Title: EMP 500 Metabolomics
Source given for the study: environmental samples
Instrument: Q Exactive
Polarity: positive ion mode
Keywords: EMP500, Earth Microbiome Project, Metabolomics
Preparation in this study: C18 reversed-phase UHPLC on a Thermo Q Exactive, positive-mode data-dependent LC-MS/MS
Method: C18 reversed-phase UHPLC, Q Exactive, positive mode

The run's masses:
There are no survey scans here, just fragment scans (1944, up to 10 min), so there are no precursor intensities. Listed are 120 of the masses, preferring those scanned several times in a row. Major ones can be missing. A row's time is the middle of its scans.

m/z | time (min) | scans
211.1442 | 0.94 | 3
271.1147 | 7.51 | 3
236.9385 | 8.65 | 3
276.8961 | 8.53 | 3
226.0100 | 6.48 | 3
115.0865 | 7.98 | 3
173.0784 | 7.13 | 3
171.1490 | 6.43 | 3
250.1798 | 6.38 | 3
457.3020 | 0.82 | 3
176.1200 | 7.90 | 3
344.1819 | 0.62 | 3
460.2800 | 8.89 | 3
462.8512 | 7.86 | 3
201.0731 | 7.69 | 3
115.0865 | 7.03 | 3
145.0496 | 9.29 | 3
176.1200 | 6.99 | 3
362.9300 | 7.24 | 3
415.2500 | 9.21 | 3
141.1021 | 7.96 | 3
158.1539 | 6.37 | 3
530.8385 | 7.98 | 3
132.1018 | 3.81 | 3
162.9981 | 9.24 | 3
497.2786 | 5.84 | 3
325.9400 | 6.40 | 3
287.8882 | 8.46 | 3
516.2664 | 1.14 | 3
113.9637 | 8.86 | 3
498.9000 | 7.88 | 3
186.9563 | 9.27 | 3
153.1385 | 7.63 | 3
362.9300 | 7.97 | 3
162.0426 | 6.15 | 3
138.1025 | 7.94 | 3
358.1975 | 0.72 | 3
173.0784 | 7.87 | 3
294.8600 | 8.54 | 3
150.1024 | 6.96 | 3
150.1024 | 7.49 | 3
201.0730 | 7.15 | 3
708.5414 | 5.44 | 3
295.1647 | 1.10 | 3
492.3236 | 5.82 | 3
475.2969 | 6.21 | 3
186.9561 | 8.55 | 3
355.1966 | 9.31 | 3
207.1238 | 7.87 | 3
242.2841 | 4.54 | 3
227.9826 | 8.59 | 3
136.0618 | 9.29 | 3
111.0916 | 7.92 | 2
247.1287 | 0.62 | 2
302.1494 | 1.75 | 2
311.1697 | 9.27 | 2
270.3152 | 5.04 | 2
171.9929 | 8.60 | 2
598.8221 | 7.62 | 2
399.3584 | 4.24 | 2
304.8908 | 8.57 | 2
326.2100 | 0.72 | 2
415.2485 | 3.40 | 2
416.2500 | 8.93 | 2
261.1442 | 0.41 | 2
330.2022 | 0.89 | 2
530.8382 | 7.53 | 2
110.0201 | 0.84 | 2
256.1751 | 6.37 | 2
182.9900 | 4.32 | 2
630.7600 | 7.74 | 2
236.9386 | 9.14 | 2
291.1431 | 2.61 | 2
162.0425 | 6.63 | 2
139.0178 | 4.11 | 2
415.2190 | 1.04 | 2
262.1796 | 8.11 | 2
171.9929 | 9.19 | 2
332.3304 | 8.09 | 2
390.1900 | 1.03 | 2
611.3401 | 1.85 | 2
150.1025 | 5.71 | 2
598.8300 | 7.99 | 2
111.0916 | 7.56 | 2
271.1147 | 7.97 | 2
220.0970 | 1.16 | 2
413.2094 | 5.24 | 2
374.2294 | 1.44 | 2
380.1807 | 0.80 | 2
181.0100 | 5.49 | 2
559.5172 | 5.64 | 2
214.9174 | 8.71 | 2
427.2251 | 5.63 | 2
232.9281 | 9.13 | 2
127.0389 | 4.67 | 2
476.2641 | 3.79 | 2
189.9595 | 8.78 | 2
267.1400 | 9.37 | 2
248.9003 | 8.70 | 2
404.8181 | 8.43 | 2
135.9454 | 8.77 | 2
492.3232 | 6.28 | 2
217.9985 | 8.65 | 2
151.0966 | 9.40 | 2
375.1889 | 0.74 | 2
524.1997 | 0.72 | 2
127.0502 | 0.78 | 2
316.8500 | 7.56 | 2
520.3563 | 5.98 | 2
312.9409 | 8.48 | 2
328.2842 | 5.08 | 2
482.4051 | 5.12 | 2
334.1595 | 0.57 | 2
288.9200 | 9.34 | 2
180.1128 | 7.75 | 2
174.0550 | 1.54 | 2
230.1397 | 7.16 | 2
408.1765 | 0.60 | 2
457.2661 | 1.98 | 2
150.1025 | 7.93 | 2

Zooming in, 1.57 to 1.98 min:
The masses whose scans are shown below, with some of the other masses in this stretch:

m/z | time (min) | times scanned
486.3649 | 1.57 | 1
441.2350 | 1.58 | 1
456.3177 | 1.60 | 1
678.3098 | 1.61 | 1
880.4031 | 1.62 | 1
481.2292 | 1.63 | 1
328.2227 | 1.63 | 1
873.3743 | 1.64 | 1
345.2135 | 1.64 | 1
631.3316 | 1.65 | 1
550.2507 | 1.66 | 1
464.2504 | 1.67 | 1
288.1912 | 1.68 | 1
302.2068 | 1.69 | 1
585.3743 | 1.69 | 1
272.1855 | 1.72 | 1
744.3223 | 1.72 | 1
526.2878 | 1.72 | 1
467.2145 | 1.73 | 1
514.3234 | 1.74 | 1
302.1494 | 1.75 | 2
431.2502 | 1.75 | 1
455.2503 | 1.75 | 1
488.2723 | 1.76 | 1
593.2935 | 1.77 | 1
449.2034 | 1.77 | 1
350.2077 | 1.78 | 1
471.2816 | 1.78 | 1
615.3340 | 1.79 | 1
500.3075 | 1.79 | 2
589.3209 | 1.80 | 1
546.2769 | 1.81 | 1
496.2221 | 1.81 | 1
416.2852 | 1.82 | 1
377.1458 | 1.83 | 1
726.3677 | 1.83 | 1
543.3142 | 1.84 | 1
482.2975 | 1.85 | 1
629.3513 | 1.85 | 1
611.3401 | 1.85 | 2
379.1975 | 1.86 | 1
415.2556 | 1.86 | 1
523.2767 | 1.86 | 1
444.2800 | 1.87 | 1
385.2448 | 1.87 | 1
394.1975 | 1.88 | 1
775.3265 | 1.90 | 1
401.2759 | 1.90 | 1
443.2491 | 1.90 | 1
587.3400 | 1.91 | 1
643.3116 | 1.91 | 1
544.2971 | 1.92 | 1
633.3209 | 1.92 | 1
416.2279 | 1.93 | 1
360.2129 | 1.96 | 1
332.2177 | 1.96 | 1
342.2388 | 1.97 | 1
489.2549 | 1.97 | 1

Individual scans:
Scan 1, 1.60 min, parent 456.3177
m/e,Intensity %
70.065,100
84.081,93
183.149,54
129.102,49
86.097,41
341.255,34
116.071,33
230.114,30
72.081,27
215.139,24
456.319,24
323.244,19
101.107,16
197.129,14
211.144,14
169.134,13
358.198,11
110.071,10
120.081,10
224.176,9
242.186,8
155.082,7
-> Likely formula C22H41N5O5 ([M+H]+, ion C22H42N5O5+).
Fragment ions: 456.319 = C22H42N5O5+ precursor; 341.255 = C17H33N4O3+ loss of C5H9NO2; 323.244 = C17H31N4O2+ loss of C5H11NO3; 242.186 = C12H24N3O2+; 230.114 = C9H16N3O4+; 224.176 = C12H22N3O+; 215.139 = C10H19N2O3+; 211.144 = C11H19N2O2+; 197.129 = C10H17N2O2+; 183.149 = C10H19N2O+; 169.134 = C9H17N2O+; 155.082 = C7H11N2O2+; 129.102 = C6H13N2O+; 120.081 = C8H10N+; 116.071 = C5H10NO2+; 110.071 = C5H8N3+; 101.107 = C5H13N2+; 86.097 = C5H12N+; 84.081 = C5H10N+; 72.081 = C4H10N+; 70.065 = C4H8N+
Chance of each structure for C22H41N5O5 [M+H]+: CC(C)CC(NC(=O)C(NC(=O)C(N)CCCCN)C(C)C)C(=O)N1CCCC1C(=O)O (in silico), p=0.07; CCC(C)C(NC(=O)C(NC(=O)C(N)CCCCN)C(C)C)C(=O)N1CCCC1C(=O)O (in silico), p=0.06; something else, p=0.87

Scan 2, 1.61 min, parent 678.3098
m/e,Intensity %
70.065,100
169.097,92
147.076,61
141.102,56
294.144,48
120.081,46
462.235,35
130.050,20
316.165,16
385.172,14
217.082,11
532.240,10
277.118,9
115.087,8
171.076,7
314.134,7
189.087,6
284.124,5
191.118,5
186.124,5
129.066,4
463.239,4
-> Likely formula C30H43N7O11 ([M+H]+, ion C30H44N7O11+). Class: Polypeptides.
Fragment ions: 532.240 = C25H34N5O8+ loss of C5H10N2O3; 316.165 = C17H22N3O3+; 314.134 = C13H20N3O6+; 294.144 = C14H20N3O4+; 284.124 = C12H18N3O5+; 277.118 = C14H17N2O4+; 217.082 = C8H13N2O5+; 191.118 = C11H15N2O+; 189.087 = C7H13N2O4+; 186.124 = C8H16N3O2+; 171.076 = C7H11N2O3+; 169.097 = C8H13N2O2+; 147.076 = C5H11N2O3+; 141.102 = C7H13N2O+; 130.050 = C5H8NO3+; 129.066 = C5H9N2O2+; 120.081 = C8H10N+; 115.087 = C5H11N2O+; 70.065 = C4H8N+
Chance of each structure for C30H43N7O11 [M+H]+: CC(NC(=O)C1CCCN1C(=O)C(CC(=O)O)NC(=O)C(N)C(C)O)C(=O)NC(Cc1ccccc1)C(=O)NC(CCC(N)=O)C(=O)O (in silico), p=0.12; something else, p=0.88

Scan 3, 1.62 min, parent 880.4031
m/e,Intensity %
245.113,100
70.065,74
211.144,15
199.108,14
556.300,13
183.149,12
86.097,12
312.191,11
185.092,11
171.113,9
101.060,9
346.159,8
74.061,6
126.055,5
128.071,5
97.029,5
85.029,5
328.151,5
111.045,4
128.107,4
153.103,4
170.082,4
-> Losses from the precursor: C12H20O10 to 556.300. By mass alone: 101.060 C5H9O2+, 86.097 C5H12N+, 74.061 C3H8NO+, 70.065 C4H8N+. Often a marker: 70.065 (proline immonium); isomers are possible. No confident formula. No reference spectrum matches.

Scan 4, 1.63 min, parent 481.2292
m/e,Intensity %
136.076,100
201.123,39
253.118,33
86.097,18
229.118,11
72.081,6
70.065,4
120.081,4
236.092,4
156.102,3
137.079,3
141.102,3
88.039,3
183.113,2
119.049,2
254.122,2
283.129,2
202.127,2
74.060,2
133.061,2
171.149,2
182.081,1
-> Composition C22H33N4O8+; not identified further. Class: Polypeptides.
Fragment ions: 253.118 = C12H17N2O4+; 229.118 = C10H17N2O4+; 201.123 = C9H17N2O3+; 136.076 = C8H10NO+; 86.097 = C5H12N+; 72.081 = C4H10N+; 70.065 = C4H8N+

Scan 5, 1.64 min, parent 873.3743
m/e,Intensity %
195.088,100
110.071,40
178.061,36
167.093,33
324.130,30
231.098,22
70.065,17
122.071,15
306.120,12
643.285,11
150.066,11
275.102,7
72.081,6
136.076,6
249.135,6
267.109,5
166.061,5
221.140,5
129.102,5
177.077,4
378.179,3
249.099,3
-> By mass alone: 136.076 C8H10NO+, 122.071 C6H8N3+, 110.071 C5H8N3+, 72.081 C4H10N+, 70.065 C4H8N+. Often a marker: 110.071 (histidine immonium), 70.065 (proline immonium); isomers are possible. No confident formula. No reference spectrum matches.

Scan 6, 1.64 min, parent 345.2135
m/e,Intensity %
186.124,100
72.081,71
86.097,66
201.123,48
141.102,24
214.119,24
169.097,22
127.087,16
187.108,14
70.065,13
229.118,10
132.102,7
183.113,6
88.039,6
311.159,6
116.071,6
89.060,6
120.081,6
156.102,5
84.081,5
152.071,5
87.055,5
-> Likely formula C15H28N4O5 ([M+H]+, ion C15H29N4O5+).
Fragment ions: 229.118 = C10H17N2O4+ loss of C5H12N2O; 214.119 = C9H16N3O3+ loss of C6H13NO2; 201.123 = C9H17N2O3+ loss of C6H12N2O2; 187.108 = C8H15N2O3+ loss of C7H14N2O2; 186.124 = C8H16N3O2+ loss of C7H13NO3; 183.113 = C9H15N2O2+ loss of C6H14N2O3; 169.097 = C8H13N2O2+ loss of C7H16N2O3; 156.102 = C8H14NO2+ loss of C7H15N3O3; 152.071 = C8H10NO2+ loss of C7H19N3O3; 141.102 = C7H13N2O+; 132.102 = C6H14NO2+; 127.087 = C6H11N2O+; 120.081 = C8H10N+; 116.071 = C5H10NO2+; 89.060 = C4H9O2+; 88.039 = C3H6NO2+; 87.055 = C3H7N2O+; 86.097 = C5H12N+; 84.081 = C5H10N+; 72.081 = C4H10N+; 70.065 = C4H8N+

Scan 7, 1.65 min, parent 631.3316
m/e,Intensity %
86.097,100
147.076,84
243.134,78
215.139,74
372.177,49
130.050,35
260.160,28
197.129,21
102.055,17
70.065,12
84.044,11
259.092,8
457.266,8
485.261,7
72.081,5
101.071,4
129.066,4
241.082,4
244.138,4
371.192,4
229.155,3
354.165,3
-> By mass alone: 147.076 C5H11N2O3+, 130.050 C5H8NO3+, 102.055 C4H8NO2+, 86.097 C5H12N+, 84.044 C4H6NO+, 72.081 C4H10N+, 70.065 C4H8N+. Often a marker: 86.097 (leucine or isoleucine immonium); isomers are possible. No confident formula. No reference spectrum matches.

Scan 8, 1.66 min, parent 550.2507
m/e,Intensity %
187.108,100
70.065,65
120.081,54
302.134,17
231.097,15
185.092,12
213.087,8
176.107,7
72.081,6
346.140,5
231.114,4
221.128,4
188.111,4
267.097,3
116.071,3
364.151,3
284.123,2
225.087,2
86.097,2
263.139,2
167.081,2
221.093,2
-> Likely formula C25H35N5O9 ([M+H]+, ion C25H36N5O9+). Class: Polypeptides.
Fragment ions: 346.140 = C17H20N3O5+; 302.134 = C12H20N3O6+; 231.114 = C13H15N2O2+; 231.097 = C9H15N2O5+; 213.087 = C9H13N2O4+; 187.108 = C8H15N2O3+; 185.092 = C8H13N2O3+; 176.107 = C11H14NO+; 120.081 = C8H10N+; 72.081 = C4H10N+; 70.065 = C4H8N+
Chance of each structure for C25H35N5O9 [M+H]+: CC(NC(=O)C1CCCN1C(=O)C(CC(=O)O)NC(=O)C(NC(=O)C(N)Cc1ccccc1)C(C)O)C(=O)O (in silico), p=0.13; something else, p=0.87

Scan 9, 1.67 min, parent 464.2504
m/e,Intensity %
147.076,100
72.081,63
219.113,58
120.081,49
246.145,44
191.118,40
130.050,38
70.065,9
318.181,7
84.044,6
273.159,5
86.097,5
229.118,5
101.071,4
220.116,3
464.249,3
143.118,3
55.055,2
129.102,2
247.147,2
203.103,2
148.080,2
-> Likely formula C22H33N5O6 ([M+H]+, ion C22H34N5O6+). Class: Polypeptides.
Fragment ions: 464.249 = C22H34N5O6+ precursor; 318.181 = C17H24N3O3+ loss of C5H10N2O3; 273.159 = C16H21N2O2+ loss of C6H13N3O4; 246.145 = C10H20N3O4+; 229.118 = C10H17N2O4+; 219.113 = C12H15N2O2+; 191.118 = C11H15N2O+; 147.076 = C5H11N2O3+; 130.050 = C5H8NO3+; 120.081 = C8H10N+; 101.071 = C4H9N2O+; 86.097 = C5H12N+; 84.044 = C4H6NO+; 72.081 = C4H10N+; 70.065 = C4H8N+
Chance of each structure for C22H33N5O6 [M+H]+: CC(NC(=O)C(N)Cc1ccccc1)C(=O)NC(C(=O)NC(CCC(N)=O)C(=O)O)C(C)C (in silico), p=0.24; something else, p=0.76

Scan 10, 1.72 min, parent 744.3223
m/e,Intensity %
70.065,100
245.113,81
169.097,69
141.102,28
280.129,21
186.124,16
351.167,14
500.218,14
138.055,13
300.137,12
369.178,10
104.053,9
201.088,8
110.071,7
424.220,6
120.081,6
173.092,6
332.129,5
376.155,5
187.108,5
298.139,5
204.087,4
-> By mass alone: 173.092 C7H13N2O3+, 169.097 C8H13N2O2+, 141.102 C7H13N2O+, 138.055 C7H8NO2+, 120.081 C8H10N+, 110.071 C5H8N3+, 70.065 C4H8N+. Often a marker: 70.065 (proline immonium); isomers are possible. No confident formula. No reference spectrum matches.

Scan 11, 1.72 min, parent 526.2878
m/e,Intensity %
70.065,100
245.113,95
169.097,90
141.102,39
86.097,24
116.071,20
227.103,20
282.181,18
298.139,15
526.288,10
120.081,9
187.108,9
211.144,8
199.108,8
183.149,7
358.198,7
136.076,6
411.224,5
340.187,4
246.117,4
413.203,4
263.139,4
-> Likely formula C24H39N5O8 ([M+H]+, ion C24H40N5O8+). Class: Polypeptides.
Fragment ions: 526.288 = C24H40N5O8+ precursor; 413.203 = C18H29N4O7+ loss of C6H11NO; 411.224 = C19H31N4O6+ loss of C5H9NO2; 358.198 = C16H28N3O6+ loss of C8H12N2O2; 340.187 = C16H26N3O5+ loss of C8H14N2O3; 298.139 = C13H20N3O5+; 282.181 = C14H24N3O3+; 245.113 = C10H17N2O5+; 227.103 = C10H15N2O4+; 211.144 = C11H19N2O2+; 199.108 = C9H15N2O3+; 187.108 = C8H15N2O3+; 183.149 = C10H19N2O+; 169.097 = C8H13N2O2+; 141.102 = C7H13N2O+; 136.076 = C8H10NO+; 120.081 = C8H10N+; 116.071 = C5H10NO2+; 86.097 = C5H12N+; 70.065 = C4H8N+

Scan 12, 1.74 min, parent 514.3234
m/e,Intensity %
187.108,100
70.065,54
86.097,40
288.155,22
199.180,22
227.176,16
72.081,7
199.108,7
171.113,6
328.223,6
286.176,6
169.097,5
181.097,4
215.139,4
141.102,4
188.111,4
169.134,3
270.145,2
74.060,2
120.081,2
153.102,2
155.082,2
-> Likely formula C24H43N5O7 ([M+H]+, ion C24H44N5O7+). Class: Polypeptides.
Fragment ions: 328.223 = C16H30N3O4+ loss of C8H14N2O3; 288.155 = C12H22N3O5+; 286.176 = C13H24N3O4+; 227.176 = C12H23N2O2+; 199.180 = C11H23N2O+; 199.108 = C9H15N2O3+; 187.108 = C8H15N2O3+; 181.097 = C9H13N2O2+; 171.113 = C8H15N2O2+; 169.097 = C8H13N2O2+; 86.097 = C5H12N+; 72.081 = C4H10N+; 70.065 = C4H8N+

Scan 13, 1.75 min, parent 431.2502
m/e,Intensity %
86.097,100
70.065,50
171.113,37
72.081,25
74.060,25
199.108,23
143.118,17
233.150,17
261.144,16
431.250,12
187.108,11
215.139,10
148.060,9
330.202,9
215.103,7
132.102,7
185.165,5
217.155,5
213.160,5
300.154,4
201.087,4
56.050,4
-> Likely formula C19H34N4O7 ([M+H]+, ion C19H35N4O7+). Class: Polypeptides.
Fragment ions: 431.250 = C19H35N4O7+ precursor; 330.202 = C15H28N3O5+ loss of C4H7NO2; 261.144 = C11H21N2O5+ loss of C8H14N2O2; 233.150 = C10H21N2O4+ loss of C9H14N2O3; 217.155 = C10H21N2O3+; 215.139 = C10H19N2O3+; 215.103 = C9H15N2O4+; 213.160 = C11H21N2O2+; 199.108 = C9H15N2O3+; 187.108 = C8H15N2O3+; 185.165 = C10H21N2O+; 171.113 = C8H15N2O2+; 148.060 = C5H10NO4+; 143.118 = C7H15N2O+; 132.102 = C6H14NO2+; 86.097 = C5H12N+; 74.060 = C3H8NO+; 72.081 = C4H10N+; 70.065 = C4H8N+

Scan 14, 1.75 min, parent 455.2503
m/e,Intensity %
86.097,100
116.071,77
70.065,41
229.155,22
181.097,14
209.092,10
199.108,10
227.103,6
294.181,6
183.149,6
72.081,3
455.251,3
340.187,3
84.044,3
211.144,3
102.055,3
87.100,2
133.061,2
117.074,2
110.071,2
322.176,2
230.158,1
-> Likely formula C21H34N4O7 ([M+H]+, ion C21H35N4O7+). Class: Polypeptides.
Fragment ions: 455.251 = C21H35N4O7+ precursor; 294.181 = C15H24N3O3+ loss of C6H11NO4; 229.155 = C11H21N2O3+; 227.103 = C10H15N2O4+; 209.092 = C10H13N2O3+; 199.108 = C9H15N2O3+; 183.149 = C10H19N2O+; 181.097 = C9H13N2O2+; 116.071 = C5H10NO2+; 86.097 = C5H12N+; 70.065 = C4H8N+
Chance of each structure for C21H34N4O7 [M+H]+: CCC(C)C(NC(=O)C1CCCN1C(=O)C(N)CCC(=O)O)C(=O)N1CCCC1C(=O)O (in silico), p=0.15; something else, p=0.85

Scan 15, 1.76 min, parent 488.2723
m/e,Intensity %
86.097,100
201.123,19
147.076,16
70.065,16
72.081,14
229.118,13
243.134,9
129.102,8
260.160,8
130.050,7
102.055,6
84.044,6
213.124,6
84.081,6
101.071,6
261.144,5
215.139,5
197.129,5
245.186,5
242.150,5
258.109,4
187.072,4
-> Composition C21H38N5O8+; not identified further.
Fragment ions: 261.144 = C11H21N2O5+; 260.160 = C11H22N3O4+; 258.109 = C10H16N3O5+; 245.186 = C12H25N2O3+; 243.134 = C11H19N2O4+; 242.150 = C11H20N3O3+; 229.118 = C10H17N2O4+; 215.139 = C10H19N2O3+; 213.124 = C10H17N2O3+; 201.123 = C9H17N2O3+; 197.129 = C10H17N2O2+; 147.076 = C5H11N2O3+; 130.050 = C5H8NO3+; 129.102 = C6H13N2O+; 102.055 = C4H8NO2+; 101.071 = C4H9N2O+; 86.097 = C5H12N+; 84.081 = C5H10N+; 84.044 = C4H6NO+; 72.081 = C4H10N+; 70.065 = C4H8N+

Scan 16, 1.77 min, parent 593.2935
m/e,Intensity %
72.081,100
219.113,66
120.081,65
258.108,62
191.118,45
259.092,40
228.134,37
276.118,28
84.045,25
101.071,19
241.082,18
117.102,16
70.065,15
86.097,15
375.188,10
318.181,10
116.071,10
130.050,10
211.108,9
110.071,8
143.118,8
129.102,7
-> By mass alone: 143.118 C7H15N2O+, 130.050 C5H8NO3+, 129.102 C6H13N2O+, 120.081 C8H10N+, 117.102 C5H13N2O+, 116.071 C5H10NO2+, 110.071 C5H8N3+, 101.071 C4H9N2O+, 86.097 C5H12N+, 84.045 C4H6NO+, 72.081 C4H10N+, 70.065 C4H8N+. Often a marker: 120.081 (phenylalanine immonium), 86.097 (leucine or isoleucine immonium), 84.045 (glutamate or glutamine fragment); isomers are possible. No confident formula. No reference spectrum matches.

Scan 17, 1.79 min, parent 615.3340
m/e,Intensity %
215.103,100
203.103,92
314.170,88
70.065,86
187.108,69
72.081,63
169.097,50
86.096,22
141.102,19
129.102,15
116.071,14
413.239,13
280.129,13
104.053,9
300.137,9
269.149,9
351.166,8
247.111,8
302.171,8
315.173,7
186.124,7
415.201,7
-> By mass alone: 169.097 C8H13N2O2+, 141.102 C7H13N2O+, 129.102 C6H13N2O+, 116.071 C5H10NO2+, 86.096 C5H12N+, 72.081 C4H10N+, 70.065 C4H8N+. Often a marker: 86.096 (leucine or isoleucine immonium), 70.065 (proline immonium); isomers are possible. Formula candidates: C27H47N6O10+, score 0.09. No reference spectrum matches.

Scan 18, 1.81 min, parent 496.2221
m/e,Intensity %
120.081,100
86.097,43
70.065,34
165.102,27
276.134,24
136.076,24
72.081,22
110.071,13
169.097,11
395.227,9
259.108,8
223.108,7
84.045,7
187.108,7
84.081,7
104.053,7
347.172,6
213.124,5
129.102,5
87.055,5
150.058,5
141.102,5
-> By mass alone: 169.097 C8H13N2O2+, 165.102 C9H13N2O+, 136.076 C8H10NO+, 120.081 C8H10N+, 110.071 C5H8N3+, 87.055 C3H7N2O+, 86.097 C5H12N+, 84.081 C5H10N+, 84.045 C4H6NO+, 72.081 C4H10N+, 70.065 C4H8N+. Often a marker: 136.076 (tyrosine immonium), 120.081 (phenylalanine immonium), 86.097 (leucine or isoleucine immonium); isomers are possible. Formula candidates: C30H30N3O4+, score 0.19; C22H34N5O6S+, score 0.10. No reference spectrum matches.

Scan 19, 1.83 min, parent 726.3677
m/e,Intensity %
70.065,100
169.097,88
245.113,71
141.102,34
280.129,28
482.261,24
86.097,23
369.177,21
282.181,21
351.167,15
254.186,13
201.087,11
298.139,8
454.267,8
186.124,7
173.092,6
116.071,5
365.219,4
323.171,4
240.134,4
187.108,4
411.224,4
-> By mass alone: 173.092 C7H13N2O3+, 169.097 C8H13N2O2+, 141.102 C7H13N2O+, 86.097 C5H12N+, 70.065 C4H8N+. Often a marker: 86.097 (leucine or isoleucine immonium), 70.065 (proline immonium); isomers are possible. No confident formula. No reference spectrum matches.

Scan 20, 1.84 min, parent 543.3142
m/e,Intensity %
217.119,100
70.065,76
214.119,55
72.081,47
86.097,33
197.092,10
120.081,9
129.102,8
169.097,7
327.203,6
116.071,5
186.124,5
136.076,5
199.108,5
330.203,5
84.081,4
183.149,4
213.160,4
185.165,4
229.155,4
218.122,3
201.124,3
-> Likely formula C24H42N6O8 ([M+H]+, ion C24H43N6O8+).
Fragment ions: 330.203 = C15H28N3O5+; 217.119 = C9H17N2O4+; 214.119 = C9H16N3O3+; 199.108 = C9H15N2O3+; 197.092 = C9H13N2O3+; 186.124 = C8H16N3O2+; 169.097 = C8H13N2O2+; 136.076 = C8H10NO+; 129.102 = C6H13N2O+; 120.081 = C8H10N+; 116.071 = C5H10NO2+; 86.097 = C5H12N+; 84.081 = C5H10N+; 72.081 = C4H10N+; 70.065 = C4H8N+

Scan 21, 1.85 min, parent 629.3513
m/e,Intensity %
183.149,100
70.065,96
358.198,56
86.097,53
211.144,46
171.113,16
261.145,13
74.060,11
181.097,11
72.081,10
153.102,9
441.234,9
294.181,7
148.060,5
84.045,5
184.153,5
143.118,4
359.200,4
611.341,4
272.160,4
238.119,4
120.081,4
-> Tentatively CCC(C)C(NC(=O)CNC(=O)C(CC(C)C)NC(=O)C(N)C(C)O)C(=O)N1CCCC1C(=O)NC(CCC(=O)O)C(=O)O or a related isomer (C28H48N6O10, [M+H]+).
Fragment ions: 441.234 = C20H33N4O7+ loss of C8H16N2O3; 358.198 = C16H28N3O6+; 294.181 = C15H24N3O3+; 261.145 = C11H21N2O5+; 211.144 = C11H19N2O2+; 183.149 = C10H19N2O+; 181.097 = C9H13N2O2+; 171.113 = C8H15N2O2+; 153.102 = C8H13N2O+; 148.060 = C5H10NO4+; 143.118 = C7H15N2O+; 86.097 = C5H12N+; 84.045 = C4H6NO+; 74.060 = C3H8NO+; 72.081 = C4H10N+; 70.065 = C4H8N+

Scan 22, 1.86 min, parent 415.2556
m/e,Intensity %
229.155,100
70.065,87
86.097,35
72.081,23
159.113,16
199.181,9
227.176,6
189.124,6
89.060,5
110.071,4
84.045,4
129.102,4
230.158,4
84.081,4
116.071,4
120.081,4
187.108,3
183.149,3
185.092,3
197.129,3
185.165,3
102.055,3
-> Likely formula C19H34N4O6 ([M+H]+, ion C19H35N4O6+).
Fragment ions: 229.155 = C11H21N2O3+ loss of C8H14N2O3; 227.176 = C12H23N2O2+ loss of C7H12N2O4; 199.181 = C11H23N2O+; 189.124 = C8H17N2O3+; 159.113 = C7H15N2O2+; 129.102 = C6H13N2O+; 116.071 = C5H10NO2+; 110.071 = C5H8N3+; 89.060 = C4H9O2+; 86.097 = C5H12N+; 84.081 = C5H10N+; 84.045 = C4H6NO+; 72.081 = C4H10N+; 70.065 = C4H8N+
Chance of each structure for C19H34N4O6 [M+H]+: CCC(C)C(NC(=O)C1CCCN1C(=O)C(NC(=O)C(N)CO)C(C)C)C(=O)O, p=0.11; something else, p=0.89

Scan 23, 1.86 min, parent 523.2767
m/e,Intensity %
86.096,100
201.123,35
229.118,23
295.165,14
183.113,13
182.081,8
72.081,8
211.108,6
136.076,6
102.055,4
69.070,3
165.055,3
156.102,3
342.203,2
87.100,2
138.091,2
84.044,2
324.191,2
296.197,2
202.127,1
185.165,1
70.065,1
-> Likely formula C25H38N4O8 ([M+H]+, ion C25H39N4O8+). Class: Polypeptides.
Fragment ions: 295.165 = C15H23N2O4+; 229.118 = C10H17N2O4+; 211.108 = C10H15N2O3+; 201.123 = C9H17N2O3+; 183.113 = C9H15N2O2+; 182.081 = C9H12NO3+; 136.076 = C8H10NO+; 86.096 = C5H12N+; 72.081 = C4H10N+
Chance of each structure for C25H38N4O8 [M+H]+: CCC(C)C(NC(=O)C(NC(=O)C(N)CCC(=O)O)C(C)C)C(=O)NC(Cc1ccc(O)cc1)C(=O)O (in silico), p=0.14; CC(C)CC(NC(=O)C(NC(=O)C(N)CCC(=O)O)C(C)C)C(=O)NC(Cc1ccc(O)cc1)C(=O)O (in silico), p=0.03; something else, p=0.83

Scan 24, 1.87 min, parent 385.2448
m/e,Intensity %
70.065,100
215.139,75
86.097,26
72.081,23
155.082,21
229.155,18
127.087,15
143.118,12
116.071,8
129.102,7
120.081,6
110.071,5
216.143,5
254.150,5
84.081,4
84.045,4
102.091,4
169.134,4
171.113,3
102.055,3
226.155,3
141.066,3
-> Likely formula C18H32N4O5 ([M+H]+, ion C18H33N4O5+). Class: Polypeptides.
Fragment ions: 254.150 = C12H20N3O3+ loss of C6H13NO2; 229.155 = C11H21N2O3+ loss of C7H12N2O2; 215.139 = C10H19N2O3+ loss of C8H14N2O2; 155.082 = C7H11N2O2+; 143.118 = C7H15N2O+; 129.102 = C6H13N2O+; 127.087 = C6H11N2O+; 120.081 = C8H10N+; 116.071 = C5H10NO2+; 110.071 = C5H8N3+; 86.097 = C5H12N+; 84.081 = C5H10N+; 72.081 = C4H10N+; 70.065 = C4H8N+

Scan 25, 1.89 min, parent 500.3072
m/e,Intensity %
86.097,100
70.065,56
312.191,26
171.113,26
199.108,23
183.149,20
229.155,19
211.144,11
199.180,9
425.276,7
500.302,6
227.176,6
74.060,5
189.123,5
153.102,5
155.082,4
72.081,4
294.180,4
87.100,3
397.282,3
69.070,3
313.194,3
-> Likely formula C23H41N5O7 ([M+H]+, ion C23H42N5O7+). Class: Polypeptides.
Fragment ions: 425.276 = C21H37N4O5+ loss of C2H5NO2; 312.191 = C15H26N3O4+ loss of C8H16N2O3; 229.155 = C11H21N2O3+; 227.176 = C12H23N2O2+; 211.144 = C11H19N2O2+; 199.180 = C11H23N2O+; 199.108 = C9H15N2O3+; 189.123 = C8H17N2O3+; 183.149 = C10H19N2O+; 171.113 = C8H15N2O2+; 155.082 = C7H11N2O2+; 153.102 = C8H13N2O+; 86.097 = C5H12N+; 74.060 = C3H8NO+; 70.065 = C4H8N+

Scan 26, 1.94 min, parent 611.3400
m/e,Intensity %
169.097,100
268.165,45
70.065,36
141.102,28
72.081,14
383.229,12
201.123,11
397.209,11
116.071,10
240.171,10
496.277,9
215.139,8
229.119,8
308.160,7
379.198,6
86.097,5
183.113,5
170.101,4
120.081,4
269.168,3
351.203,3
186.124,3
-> Appears at about the same time as scan 21, and together they fit one molecule, C28H48N6O10, as [M+H]+ there and [M+H-H2O]+ here. The ion is then C28H47N6O9+.
Fragment ions: 496.277 = C23H38N5O7+ loss of C5H9NO2; 397.209 = C18H29N4O6+; 308.160 = C15H22N3O4+; 268.165 = C13H22N3O3+; 240.171 = C12H22N3O2+; 229.119 = C10H17N2O4+; 215.139 = C10H19N2O3+; 201.123 = C9H17N2O3+; 183.113 = C9H15N2O2+; 169.097 = C8H13N2O2+; 141.102 = C7H13N2O+; 116.071 = C5H10NO2+; 86.097 = C5H12N+; 72.081 = C4H10N+; 70.065 = C4H8N+

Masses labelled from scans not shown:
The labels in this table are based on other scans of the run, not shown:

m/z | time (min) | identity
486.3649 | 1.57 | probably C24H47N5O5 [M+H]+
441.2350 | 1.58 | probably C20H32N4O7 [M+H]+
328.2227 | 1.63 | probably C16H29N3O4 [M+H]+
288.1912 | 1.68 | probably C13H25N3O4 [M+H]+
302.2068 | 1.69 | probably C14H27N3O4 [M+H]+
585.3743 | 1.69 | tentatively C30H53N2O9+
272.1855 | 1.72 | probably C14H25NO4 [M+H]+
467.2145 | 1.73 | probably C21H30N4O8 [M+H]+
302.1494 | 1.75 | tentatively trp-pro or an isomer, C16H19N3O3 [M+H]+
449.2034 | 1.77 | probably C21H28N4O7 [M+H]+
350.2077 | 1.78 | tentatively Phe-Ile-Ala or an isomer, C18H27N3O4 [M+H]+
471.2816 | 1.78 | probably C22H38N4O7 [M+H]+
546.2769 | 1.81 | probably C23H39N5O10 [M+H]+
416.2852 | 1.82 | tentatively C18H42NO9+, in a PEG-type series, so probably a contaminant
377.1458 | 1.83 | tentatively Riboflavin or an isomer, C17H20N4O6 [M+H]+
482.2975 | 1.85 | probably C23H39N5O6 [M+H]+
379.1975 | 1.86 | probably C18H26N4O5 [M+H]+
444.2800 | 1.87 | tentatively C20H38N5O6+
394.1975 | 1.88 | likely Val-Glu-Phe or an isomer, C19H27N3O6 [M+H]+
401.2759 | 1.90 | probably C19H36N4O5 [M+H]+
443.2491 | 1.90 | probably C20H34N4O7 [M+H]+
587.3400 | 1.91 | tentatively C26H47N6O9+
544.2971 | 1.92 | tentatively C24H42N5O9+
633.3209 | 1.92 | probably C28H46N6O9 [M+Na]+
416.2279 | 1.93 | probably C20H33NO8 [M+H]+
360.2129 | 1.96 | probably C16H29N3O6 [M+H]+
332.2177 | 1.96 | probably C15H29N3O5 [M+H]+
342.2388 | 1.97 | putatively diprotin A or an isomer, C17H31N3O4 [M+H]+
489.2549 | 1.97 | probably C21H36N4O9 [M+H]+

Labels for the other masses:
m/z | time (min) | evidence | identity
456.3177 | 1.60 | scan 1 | probably C22H41N5O5 [M+H]+
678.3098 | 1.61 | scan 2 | probably C30H43N7O11 [M+H]+
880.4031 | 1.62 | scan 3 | not assigned
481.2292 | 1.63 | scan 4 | C22H33N4O8+
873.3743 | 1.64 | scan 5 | not assigned
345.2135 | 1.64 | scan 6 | probably C15H28N4O5 [M+H]+
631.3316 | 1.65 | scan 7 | not assigned
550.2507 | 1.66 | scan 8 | probably C25H35N5O9 [M+H]+
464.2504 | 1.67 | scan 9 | probably C22H33N5O6 [M+H]+
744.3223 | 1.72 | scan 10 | not assigned
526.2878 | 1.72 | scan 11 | probably C24H39N5O8 [M+H]+
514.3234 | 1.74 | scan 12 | probably C24H43N5O7 [M+H]+
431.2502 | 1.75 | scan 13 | probably C19H34N4O7 [M+H]+
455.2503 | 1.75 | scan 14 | probably C21H34N4O7 [M+H]+
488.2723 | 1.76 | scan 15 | C21H38N5O8+
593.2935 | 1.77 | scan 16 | not assigned
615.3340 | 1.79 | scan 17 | not assigned
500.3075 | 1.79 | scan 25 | probably C23H41N5O7 [M+H]+
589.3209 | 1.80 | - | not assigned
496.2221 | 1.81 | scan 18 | not assigned
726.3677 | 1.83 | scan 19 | not assigned
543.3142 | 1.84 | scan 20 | probably C24H42N6O8 [M+H]+
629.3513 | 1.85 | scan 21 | tentatively CCC(C)C(NC(=O)CNC(=O)C(CC(C)C)NC(=O)C(N)C(C)O)C(=O)N1CCCC1C(=O)NC(CCC(=O)O)C(=O)O or an isomer, C28H48N6O10 [M+H]+
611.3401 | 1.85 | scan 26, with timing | probably [M+H-H2O]+ of the molecule that gives 629.3513 (C28H48N6O10)
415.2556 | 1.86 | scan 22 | probably C19H34N4O6 [M+H]+
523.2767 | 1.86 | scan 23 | probably C25H38N4O8 [M+H]+
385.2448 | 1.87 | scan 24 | probably C18H32N4O5 [M+H]+
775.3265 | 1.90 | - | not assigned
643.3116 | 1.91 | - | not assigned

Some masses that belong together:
- At 1.85 min, 2 masses probably come from one molecule, tentatively CCC(C)C(NC(=O)CNC(=O)C(CC(C)C)NC(=O)C(N)C(C)O)C(=O)N1CCCC1C(=O)NC(CCC(=O)O)C(=O)O or an isomer (C28H48N6O10): 629.3513 [M+H]+ and 611.3401 [M+H-H2O]+.